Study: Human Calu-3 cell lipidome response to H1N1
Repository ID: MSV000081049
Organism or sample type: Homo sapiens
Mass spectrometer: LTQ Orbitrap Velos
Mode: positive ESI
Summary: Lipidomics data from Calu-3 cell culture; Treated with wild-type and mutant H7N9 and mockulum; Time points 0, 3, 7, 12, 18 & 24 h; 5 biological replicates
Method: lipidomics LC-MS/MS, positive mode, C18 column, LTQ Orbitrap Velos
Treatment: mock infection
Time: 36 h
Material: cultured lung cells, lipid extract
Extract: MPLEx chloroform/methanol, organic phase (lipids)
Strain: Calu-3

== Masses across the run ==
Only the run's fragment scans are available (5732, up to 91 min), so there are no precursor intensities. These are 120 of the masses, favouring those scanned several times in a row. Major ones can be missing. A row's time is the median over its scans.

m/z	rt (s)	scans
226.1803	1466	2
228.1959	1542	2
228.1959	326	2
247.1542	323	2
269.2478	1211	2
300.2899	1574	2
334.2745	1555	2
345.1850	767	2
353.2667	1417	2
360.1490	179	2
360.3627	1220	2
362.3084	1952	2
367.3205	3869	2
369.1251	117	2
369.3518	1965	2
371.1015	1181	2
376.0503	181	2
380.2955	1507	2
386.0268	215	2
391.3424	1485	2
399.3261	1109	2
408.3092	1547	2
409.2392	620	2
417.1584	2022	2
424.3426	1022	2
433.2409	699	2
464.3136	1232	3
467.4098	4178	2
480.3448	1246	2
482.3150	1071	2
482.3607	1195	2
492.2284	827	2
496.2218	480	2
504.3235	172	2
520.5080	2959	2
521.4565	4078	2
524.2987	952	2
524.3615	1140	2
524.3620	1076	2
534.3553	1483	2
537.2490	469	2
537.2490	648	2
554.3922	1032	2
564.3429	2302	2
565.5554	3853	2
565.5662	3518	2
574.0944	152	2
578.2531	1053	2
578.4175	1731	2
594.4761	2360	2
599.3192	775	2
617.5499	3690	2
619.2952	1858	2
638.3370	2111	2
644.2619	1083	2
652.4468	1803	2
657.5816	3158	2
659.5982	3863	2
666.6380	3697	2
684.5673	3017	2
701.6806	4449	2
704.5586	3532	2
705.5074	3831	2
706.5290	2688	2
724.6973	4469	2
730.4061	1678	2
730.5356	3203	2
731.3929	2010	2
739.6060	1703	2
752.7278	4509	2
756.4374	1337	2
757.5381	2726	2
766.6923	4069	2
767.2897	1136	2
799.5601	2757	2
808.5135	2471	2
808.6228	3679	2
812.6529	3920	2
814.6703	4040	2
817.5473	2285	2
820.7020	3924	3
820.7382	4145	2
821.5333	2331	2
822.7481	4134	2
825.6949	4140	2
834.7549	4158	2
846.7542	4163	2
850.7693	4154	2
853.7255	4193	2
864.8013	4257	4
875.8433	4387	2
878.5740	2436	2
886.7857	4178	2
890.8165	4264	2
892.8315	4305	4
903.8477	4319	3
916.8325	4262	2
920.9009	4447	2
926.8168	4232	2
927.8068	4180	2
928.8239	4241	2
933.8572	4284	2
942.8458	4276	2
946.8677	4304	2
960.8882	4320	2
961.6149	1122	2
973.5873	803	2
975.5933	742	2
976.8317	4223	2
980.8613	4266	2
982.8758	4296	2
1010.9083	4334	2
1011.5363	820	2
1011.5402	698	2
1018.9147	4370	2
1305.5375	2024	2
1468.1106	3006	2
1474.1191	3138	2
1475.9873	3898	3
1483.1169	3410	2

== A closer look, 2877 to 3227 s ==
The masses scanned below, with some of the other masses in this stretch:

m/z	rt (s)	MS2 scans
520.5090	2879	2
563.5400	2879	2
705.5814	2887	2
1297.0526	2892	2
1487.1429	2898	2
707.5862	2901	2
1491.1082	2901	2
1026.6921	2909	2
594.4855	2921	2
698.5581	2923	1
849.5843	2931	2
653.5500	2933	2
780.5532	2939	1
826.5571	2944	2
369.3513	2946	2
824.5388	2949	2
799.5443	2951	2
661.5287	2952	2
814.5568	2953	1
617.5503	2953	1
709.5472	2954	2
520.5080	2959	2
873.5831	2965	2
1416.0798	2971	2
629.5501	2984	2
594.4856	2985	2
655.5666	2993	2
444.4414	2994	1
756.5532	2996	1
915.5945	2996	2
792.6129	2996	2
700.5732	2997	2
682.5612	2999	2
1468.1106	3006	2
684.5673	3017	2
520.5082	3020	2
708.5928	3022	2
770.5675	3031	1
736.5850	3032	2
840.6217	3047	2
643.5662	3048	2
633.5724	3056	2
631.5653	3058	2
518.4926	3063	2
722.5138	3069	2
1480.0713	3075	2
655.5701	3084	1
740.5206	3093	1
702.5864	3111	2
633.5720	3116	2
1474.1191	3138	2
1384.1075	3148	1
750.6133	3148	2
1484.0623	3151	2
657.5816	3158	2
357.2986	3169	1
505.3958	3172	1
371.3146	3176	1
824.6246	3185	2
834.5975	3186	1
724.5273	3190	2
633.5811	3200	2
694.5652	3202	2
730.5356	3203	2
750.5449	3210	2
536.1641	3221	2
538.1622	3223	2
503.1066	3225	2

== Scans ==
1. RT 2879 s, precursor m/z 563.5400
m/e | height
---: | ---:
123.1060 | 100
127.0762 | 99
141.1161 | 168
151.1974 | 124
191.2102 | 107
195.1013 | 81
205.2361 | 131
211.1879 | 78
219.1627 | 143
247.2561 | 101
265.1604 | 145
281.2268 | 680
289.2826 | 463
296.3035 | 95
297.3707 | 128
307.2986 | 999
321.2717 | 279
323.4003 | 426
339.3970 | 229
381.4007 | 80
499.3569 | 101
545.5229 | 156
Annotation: Best ion formula, uncertain: C37H71O3+.

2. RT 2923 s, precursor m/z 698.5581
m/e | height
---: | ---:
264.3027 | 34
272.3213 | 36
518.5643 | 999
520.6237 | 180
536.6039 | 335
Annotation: Ion C40H76NO8+, likely [M+H]+ of C40H75NO8; structure open. A better scan would help confirm this. (p = 0.74).
Assigned peaks: 518.5643 C36H72N+

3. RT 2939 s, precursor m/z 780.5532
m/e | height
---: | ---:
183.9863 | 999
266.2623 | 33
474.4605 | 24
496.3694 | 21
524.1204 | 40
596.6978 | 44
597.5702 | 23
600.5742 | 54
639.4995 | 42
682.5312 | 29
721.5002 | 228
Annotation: Best ion formula, uncertain: C44H79NO8P+.

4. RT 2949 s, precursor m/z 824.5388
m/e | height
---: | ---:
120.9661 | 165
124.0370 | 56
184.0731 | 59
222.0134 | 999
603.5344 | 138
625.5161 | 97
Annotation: Ion C43H80NNaO10P+, likely [M+Na]+ of C43H80NO10P; structure open. (p = 0.96). Class: Glycerophospholipids.
Possible structures for C43H80NO10P [M+Na]+ (probability): CCCCCCCCC=CCCCCCCCC(=O)OCC(COP(=O)(O)OCC(N)C(=O)OC)OC(=O)CCCCCCCC=CCCCCCCCC 25% | CCCCCCCCC=CCCCCCCCC(=O)OCC(COP(=O)(O)OCCNCC(=O)O)OC(=O)CCCCCCCC=CCCCCCCCC (in silico) 5% | something else 70%
Assigned peaks: 124.0370 C4H7NNaO2+ | 222.0134 C4H10NNaO6P+

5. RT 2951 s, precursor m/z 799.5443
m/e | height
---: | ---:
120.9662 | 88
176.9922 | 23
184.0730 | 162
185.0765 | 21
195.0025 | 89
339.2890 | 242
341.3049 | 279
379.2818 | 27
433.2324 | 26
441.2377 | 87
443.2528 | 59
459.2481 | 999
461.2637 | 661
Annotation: Best ion formula, uncertain: C42H81NaO10P+.
Assigned peaks: 195.0025 C3H9NaO6P+ | 339.2890 C21H39O3+ | 341.3049 C21H41O3+ | 441.2377 C21H39NaO6P+ | 443.2528 C21H41NaO6P+ | 459.2481 C21H41NaO7P+ | 461.2637 C21H43NaO7P+

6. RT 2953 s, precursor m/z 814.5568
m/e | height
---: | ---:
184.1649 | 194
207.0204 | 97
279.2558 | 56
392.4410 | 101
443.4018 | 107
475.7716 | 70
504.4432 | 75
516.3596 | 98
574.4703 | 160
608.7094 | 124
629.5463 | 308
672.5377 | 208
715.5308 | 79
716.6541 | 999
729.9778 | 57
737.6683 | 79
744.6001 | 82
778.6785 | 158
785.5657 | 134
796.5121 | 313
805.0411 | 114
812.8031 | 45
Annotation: Level 3: PS 38:3 | C44H80NO10P | [M+H]+.
Assigned peaks: 207.0204 C10H8O3P+ | 504.4432 C32H58NO3+ | 574.4703 C32H64NO7+

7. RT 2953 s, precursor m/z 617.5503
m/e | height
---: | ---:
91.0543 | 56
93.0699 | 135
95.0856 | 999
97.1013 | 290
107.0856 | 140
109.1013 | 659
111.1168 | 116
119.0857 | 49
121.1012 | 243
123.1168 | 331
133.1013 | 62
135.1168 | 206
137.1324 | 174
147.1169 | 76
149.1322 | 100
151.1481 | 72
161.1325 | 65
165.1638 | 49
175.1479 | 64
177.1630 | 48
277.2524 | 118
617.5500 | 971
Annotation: Composition C40H73O4+; not identified further. (p = 0.94). Class: Glycerolipids.
Assigned peaks: 91.0543 C7H7+ | 93.0699 C7H9+ | 95.0856 C7H11+ | 97.1013 C7H13+ | 107.0856 C8H11+ | 109.1013 C8H13+ | 111.1168 C8H15+ | 119.0857 C9H11+ | 121.1012 C9H13+ | 123.1168 C9H15+ | 133.1013 C10H13+ | 135.1168 C10H15+ | 137.1324 C10H17+ | 147.1169 C11H15+ | 149.1322 C11H17+ | 151.1481 C11H19+ | 161.1325 C12H17+ | 165.1638 C12H21+ | 175.1479 C13H19+ | 177.1630 C13H21+ | 277.2524 C19H33O+ | 617.5500 C40H73O4+ precursor

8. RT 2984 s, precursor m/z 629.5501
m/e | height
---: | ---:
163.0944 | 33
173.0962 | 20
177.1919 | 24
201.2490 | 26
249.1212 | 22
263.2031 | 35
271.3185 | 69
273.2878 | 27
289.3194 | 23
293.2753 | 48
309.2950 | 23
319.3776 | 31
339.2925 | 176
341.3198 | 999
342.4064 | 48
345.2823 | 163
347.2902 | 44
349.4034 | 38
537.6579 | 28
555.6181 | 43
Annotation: Best ion formula, uncertain: C41H73O4+. (p = 0.72).
Assigned peaks: 341.3198 C25H41+

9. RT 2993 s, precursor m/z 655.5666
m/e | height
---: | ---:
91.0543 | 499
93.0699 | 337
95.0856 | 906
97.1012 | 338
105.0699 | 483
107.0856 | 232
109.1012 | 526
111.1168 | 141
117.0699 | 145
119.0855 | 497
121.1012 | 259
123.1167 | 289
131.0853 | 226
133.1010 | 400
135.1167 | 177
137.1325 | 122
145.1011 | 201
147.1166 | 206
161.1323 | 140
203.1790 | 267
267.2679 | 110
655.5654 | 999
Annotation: Ion C43H75O4+, likely [M+H-H2O]+ of C43H76O5; structure open. (p = 0.97). Class: Glycerolipids.
Assigned peaks: 91.0543 C7H7+ | 93.0699 C7H9+ | 95.0856 C7H11+ | 97.1012 C7H13+ | 105.0699 C8H9+ | 107.0856 C8H11+ | 109.1012 C8H13+ | 111.1168 C8H15+ | 117.0699 C9H9+ | 119.0855 C9H11+ | 121.1012 C9H13+ | 123.1167 C9H15+ | 131.0853 C10H11+ | 133.1010 C10H13+ | 135.1167 C10H15+ | 137.1325 C10H17+ | 145.1011 C11H13+ | 147.1166 C11H15+ | 161.1323 C12H17+ | 203.1790 C15H23+ | 267.2679 C18H35O+ | 655.5654 C43H75O4+ precursor

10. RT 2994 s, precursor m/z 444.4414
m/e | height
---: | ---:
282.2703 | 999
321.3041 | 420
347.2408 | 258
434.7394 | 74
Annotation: Best ion formula, uncertain: C27H58NO3+.

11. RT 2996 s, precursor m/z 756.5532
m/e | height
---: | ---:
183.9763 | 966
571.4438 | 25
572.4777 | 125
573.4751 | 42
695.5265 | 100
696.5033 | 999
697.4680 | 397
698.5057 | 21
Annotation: Best ion formula, uncertain: C42H79NO8P+. A better scan would help confirm this.

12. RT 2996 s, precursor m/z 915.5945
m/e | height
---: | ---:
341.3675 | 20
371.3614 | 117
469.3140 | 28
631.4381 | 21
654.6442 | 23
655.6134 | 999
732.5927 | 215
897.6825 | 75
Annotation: Ion C49H88O13P+, likely [M+H]+ of C49H87O13P; structure open. (p = 0.92). Class: Glycerophospholipids. A better scan would help confirm this.
Assigned peaks: 655.6134 C41H84O3P+ | 732.5927 C45H80O7+•

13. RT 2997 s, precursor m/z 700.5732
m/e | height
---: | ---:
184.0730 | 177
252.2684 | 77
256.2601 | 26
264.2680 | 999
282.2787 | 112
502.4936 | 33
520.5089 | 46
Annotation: Lipid: HexCer 18:1;O2/16:0 (C40H77NO8, [M+H]+).
Assigned peaks: 252.2684 C17H34N+ | 264.2680 C18H34N+ | 282.2787 C18H36NO+ | 520.5089 C34H66NO2+

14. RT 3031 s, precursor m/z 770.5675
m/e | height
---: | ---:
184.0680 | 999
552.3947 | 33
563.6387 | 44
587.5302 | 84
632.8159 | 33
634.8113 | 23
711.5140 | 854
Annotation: Best ion formula, uncertain: C43H81NO8P+.

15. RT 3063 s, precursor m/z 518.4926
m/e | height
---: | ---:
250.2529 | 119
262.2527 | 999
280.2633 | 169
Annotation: Composition C34H64NO2+; not identified further. (p = 1.00).
Assigned peaks: 250.2529 C17H32N+ | 262.2527 C18H32N+ | 280.2633 C18H34NO+

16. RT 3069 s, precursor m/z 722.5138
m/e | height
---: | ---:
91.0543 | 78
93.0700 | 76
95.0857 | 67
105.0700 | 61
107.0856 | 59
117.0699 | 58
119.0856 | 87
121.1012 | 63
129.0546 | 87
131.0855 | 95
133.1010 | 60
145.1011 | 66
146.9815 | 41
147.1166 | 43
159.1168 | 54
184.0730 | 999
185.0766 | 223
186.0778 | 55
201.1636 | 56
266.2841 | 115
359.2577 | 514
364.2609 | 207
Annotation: Composition C41H73NO7P+; not identified further. (p = 1.00). Class: Glycerophospholipids.
Assigned peaks: 91.0543 C7H7+ | 93.0700 C7H9+ | 95.0857 C7H11+ | 105.0700 C8H9+ | 107.0856 C8H11+ | 117.0699 C9H9+ | 119.0856 C9H11+ | 121.1012 C9H13+ | 129.0546 C6H9O3+ | 131.0855 C10H11+ | 133.1010 C10H13+ | 145.1011 C11H13+ | 147.1166 C11H15+ | 159.1168 C12H15+ | 184.0730 C5H15NO4P+ | 201.1636 C15H21+ | 266.2841 C18H36N+ | 359.2577 C23H35O3+ | 364.2609 C18H39NO4P+

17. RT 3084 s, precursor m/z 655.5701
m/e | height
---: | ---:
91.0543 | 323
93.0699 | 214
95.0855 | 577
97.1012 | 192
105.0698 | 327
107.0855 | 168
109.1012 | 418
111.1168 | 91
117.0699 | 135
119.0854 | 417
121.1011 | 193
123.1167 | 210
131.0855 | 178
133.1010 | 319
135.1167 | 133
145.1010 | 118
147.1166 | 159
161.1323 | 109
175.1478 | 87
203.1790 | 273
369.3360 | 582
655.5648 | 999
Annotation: Ion C43H75O4+, likely [M+H-H2O]+ of C43H76O5; structure open. (p = 0.96). Class: Glycerolipids.
Assigned peaks: 91.0543 C7H7+ | 93.0699 C7H9+ | 95.0855 C7H11+ | 97.1012 C7H13+ | 105.0698 C8H9+ | 107.0855 C8H11+ | 109.1012 C8H13+ | 111.1168 C8H15+ | 117.0699 C9H9+ | 119.0854 C9H11+ | 121.1011 C9H13+ | 123.1167 C9H15+ | 131.0855 C10H11+ | 133.1010 C10H13+ | 135.1167 C10H15+ | 145.1010 C11H13+ | 147.1166 C11H15+ | 161.1323 C12H17+ | 175.1478 C13H19+ | 203.1790 C15H23+ | 369.3360 C23H45O3+ | 655.5648 C43H75O4+ precursor

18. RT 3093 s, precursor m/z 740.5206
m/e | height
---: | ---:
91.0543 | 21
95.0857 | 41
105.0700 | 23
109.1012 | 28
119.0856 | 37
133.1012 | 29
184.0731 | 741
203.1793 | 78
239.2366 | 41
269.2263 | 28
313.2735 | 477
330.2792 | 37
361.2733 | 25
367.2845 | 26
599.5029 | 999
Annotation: Composition C41H75NO8P+; not identified further. (p = 1.00). Class: Glycerophospholipids.
Assigned peaks: 95.0857 C7H11+ | 184.0731 C5H15NO4P+ | 203.1793 C15H23+ | 239.2366 C16H31O+ | 313.2735 C19H37O3+ | 599.5029 C39H67O4+

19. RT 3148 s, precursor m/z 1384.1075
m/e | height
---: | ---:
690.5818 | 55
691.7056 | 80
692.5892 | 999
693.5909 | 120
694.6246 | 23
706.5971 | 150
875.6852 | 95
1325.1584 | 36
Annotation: Best ion formula, uncertain: C76H157N2O14P2+. Another ion of the same compound would help confirm this. Some main peaks are unassigned, so the spectrum may be mixed.

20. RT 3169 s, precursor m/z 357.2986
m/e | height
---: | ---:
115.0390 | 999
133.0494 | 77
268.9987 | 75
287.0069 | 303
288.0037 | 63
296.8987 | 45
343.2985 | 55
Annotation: Best ion formula, uncertain: C21H41O4+. (p = 0.73). Class: Fatty Acyls.
Assigned peaks: 115.0390 C5H7O3+ | 133.0494 C5H9O4+

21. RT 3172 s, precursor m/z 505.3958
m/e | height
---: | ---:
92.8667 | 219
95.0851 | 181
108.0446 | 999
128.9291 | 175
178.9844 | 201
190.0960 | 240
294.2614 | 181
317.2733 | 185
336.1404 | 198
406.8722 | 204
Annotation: Fragments with one fitting formula: 108.0446 C6H6NO+, 95.0851 C7H11+. No formula scored well. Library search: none.

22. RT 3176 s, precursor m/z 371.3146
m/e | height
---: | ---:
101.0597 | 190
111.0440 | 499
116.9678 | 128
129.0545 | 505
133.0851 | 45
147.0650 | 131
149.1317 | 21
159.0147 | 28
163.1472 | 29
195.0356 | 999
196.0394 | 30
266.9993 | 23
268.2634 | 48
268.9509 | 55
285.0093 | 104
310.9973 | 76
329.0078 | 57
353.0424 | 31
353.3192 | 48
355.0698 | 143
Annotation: Composition C22H43O4+; not identified further.

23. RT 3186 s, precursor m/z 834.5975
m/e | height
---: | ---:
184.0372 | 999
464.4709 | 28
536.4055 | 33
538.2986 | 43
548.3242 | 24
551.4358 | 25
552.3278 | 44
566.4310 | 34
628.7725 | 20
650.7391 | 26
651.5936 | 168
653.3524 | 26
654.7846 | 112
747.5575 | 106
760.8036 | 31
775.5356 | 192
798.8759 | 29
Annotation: A weak lead: PC 40:6, C48H84NO8P, [M+H]+. A better scan would help confirm this. (p = 0.63).
Assigned peaks: 184.0372 C4H11NO5P+ | 651.5936 C41H79O5+

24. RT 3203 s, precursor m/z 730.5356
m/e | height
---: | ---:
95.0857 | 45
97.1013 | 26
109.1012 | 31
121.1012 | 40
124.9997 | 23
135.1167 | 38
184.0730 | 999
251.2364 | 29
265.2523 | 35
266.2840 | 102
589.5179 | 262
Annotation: Composition C40H77NO8P+; not identified further. (p = 0.99). Class: Glycerophospholipids.
Assigned peaks: 95.0857 C7H11+ | 121.1012 C9H13+ | 184.0730 C5H15NO4P+ | 266.2840 C18H36N+ | 589.5179 C38H69O4+

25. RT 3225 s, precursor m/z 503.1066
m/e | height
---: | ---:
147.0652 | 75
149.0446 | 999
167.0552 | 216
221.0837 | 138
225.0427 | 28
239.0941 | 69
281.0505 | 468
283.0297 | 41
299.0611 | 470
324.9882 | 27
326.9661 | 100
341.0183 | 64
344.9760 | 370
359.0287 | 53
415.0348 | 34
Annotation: Fragments with one fitting formula: 149.0446 C5H9O5+, 147.0652 C6H11O4+. No formula scored well. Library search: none.

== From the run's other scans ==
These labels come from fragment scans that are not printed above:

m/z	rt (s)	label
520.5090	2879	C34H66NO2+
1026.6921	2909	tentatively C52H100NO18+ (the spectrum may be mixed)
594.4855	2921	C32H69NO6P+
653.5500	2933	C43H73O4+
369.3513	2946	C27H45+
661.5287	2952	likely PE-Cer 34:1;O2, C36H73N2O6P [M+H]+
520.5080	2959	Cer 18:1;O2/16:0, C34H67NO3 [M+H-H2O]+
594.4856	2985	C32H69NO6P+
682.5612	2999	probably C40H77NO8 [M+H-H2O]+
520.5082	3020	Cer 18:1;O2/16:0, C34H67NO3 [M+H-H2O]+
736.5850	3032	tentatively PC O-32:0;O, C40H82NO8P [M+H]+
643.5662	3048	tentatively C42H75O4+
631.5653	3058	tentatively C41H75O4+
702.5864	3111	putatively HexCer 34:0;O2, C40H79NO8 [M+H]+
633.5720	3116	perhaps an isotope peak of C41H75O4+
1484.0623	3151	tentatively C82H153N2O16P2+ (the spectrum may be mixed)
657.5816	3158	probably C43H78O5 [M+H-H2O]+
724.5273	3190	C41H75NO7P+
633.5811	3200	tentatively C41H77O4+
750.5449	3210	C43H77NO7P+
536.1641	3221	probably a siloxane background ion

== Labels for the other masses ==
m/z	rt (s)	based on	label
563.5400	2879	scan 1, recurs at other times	tentatively C37H71O3+ (perhaps background, or a peak's tail)
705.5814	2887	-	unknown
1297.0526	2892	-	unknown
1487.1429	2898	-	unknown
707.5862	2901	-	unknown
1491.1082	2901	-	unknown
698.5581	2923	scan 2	probably C40H75NO8 [M+H]+
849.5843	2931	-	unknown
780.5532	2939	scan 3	tentatively C44H79NO8P+
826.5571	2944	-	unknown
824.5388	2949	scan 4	probably C43H80NO10P [M+Na]+
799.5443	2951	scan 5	tentatively C42H81NaO10P+
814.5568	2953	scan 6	PS 38:3, C44H80NO10P [M+H]+
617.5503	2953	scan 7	C40H73O4+
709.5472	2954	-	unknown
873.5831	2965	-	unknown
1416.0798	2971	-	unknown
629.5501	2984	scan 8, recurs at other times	tentatively C41H73O4+ (perhaps background, or a peak's tail)
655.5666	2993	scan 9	probably C43H76O5 [M+H-H2O]+
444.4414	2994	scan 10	tentatively C27H58NO3+
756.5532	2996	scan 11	tentatively C42H79NO8P+
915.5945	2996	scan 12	probably C49H87O13P [M+H]+
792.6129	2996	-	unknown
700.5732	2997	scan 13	HexCer 18:1;O2/16:0, C40H77NO8 [M+H]+
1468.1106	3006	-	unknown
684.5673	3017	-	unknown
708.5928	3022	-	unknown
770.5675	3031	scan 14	tentatively C43H81NO8P+
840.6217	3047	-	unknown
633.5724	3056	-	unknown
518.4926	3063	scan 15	C34H64NO2+
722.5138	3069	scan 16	C41H73NO7P+
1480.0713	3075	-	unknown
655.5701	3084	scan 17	probably C43H76O5 [M+H-H2O]+
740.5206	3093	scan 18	C41H75NO8P+
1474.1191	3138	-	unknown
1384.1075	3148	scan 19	tentatively C76H157N2O14P2+ (the spectrum may be mixed)
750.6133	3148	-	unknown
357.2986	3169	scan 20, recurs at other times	tentatively C21H41O4+ (perhaps background, or a peak's tail)
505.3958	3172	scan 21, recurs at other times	unknown (perhaps background, or a peak's tail)
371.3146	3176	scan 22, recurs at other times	probably C22H43O4+ (perhaps background, or a peak's tail)
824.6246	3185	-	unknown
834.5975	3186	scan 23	tentatively PC 40:6, C48H84NO8P [M+H]+
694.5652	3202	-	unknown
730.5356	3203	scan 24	C40H77NO8P+
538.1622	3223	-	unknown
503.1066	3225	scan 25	unknown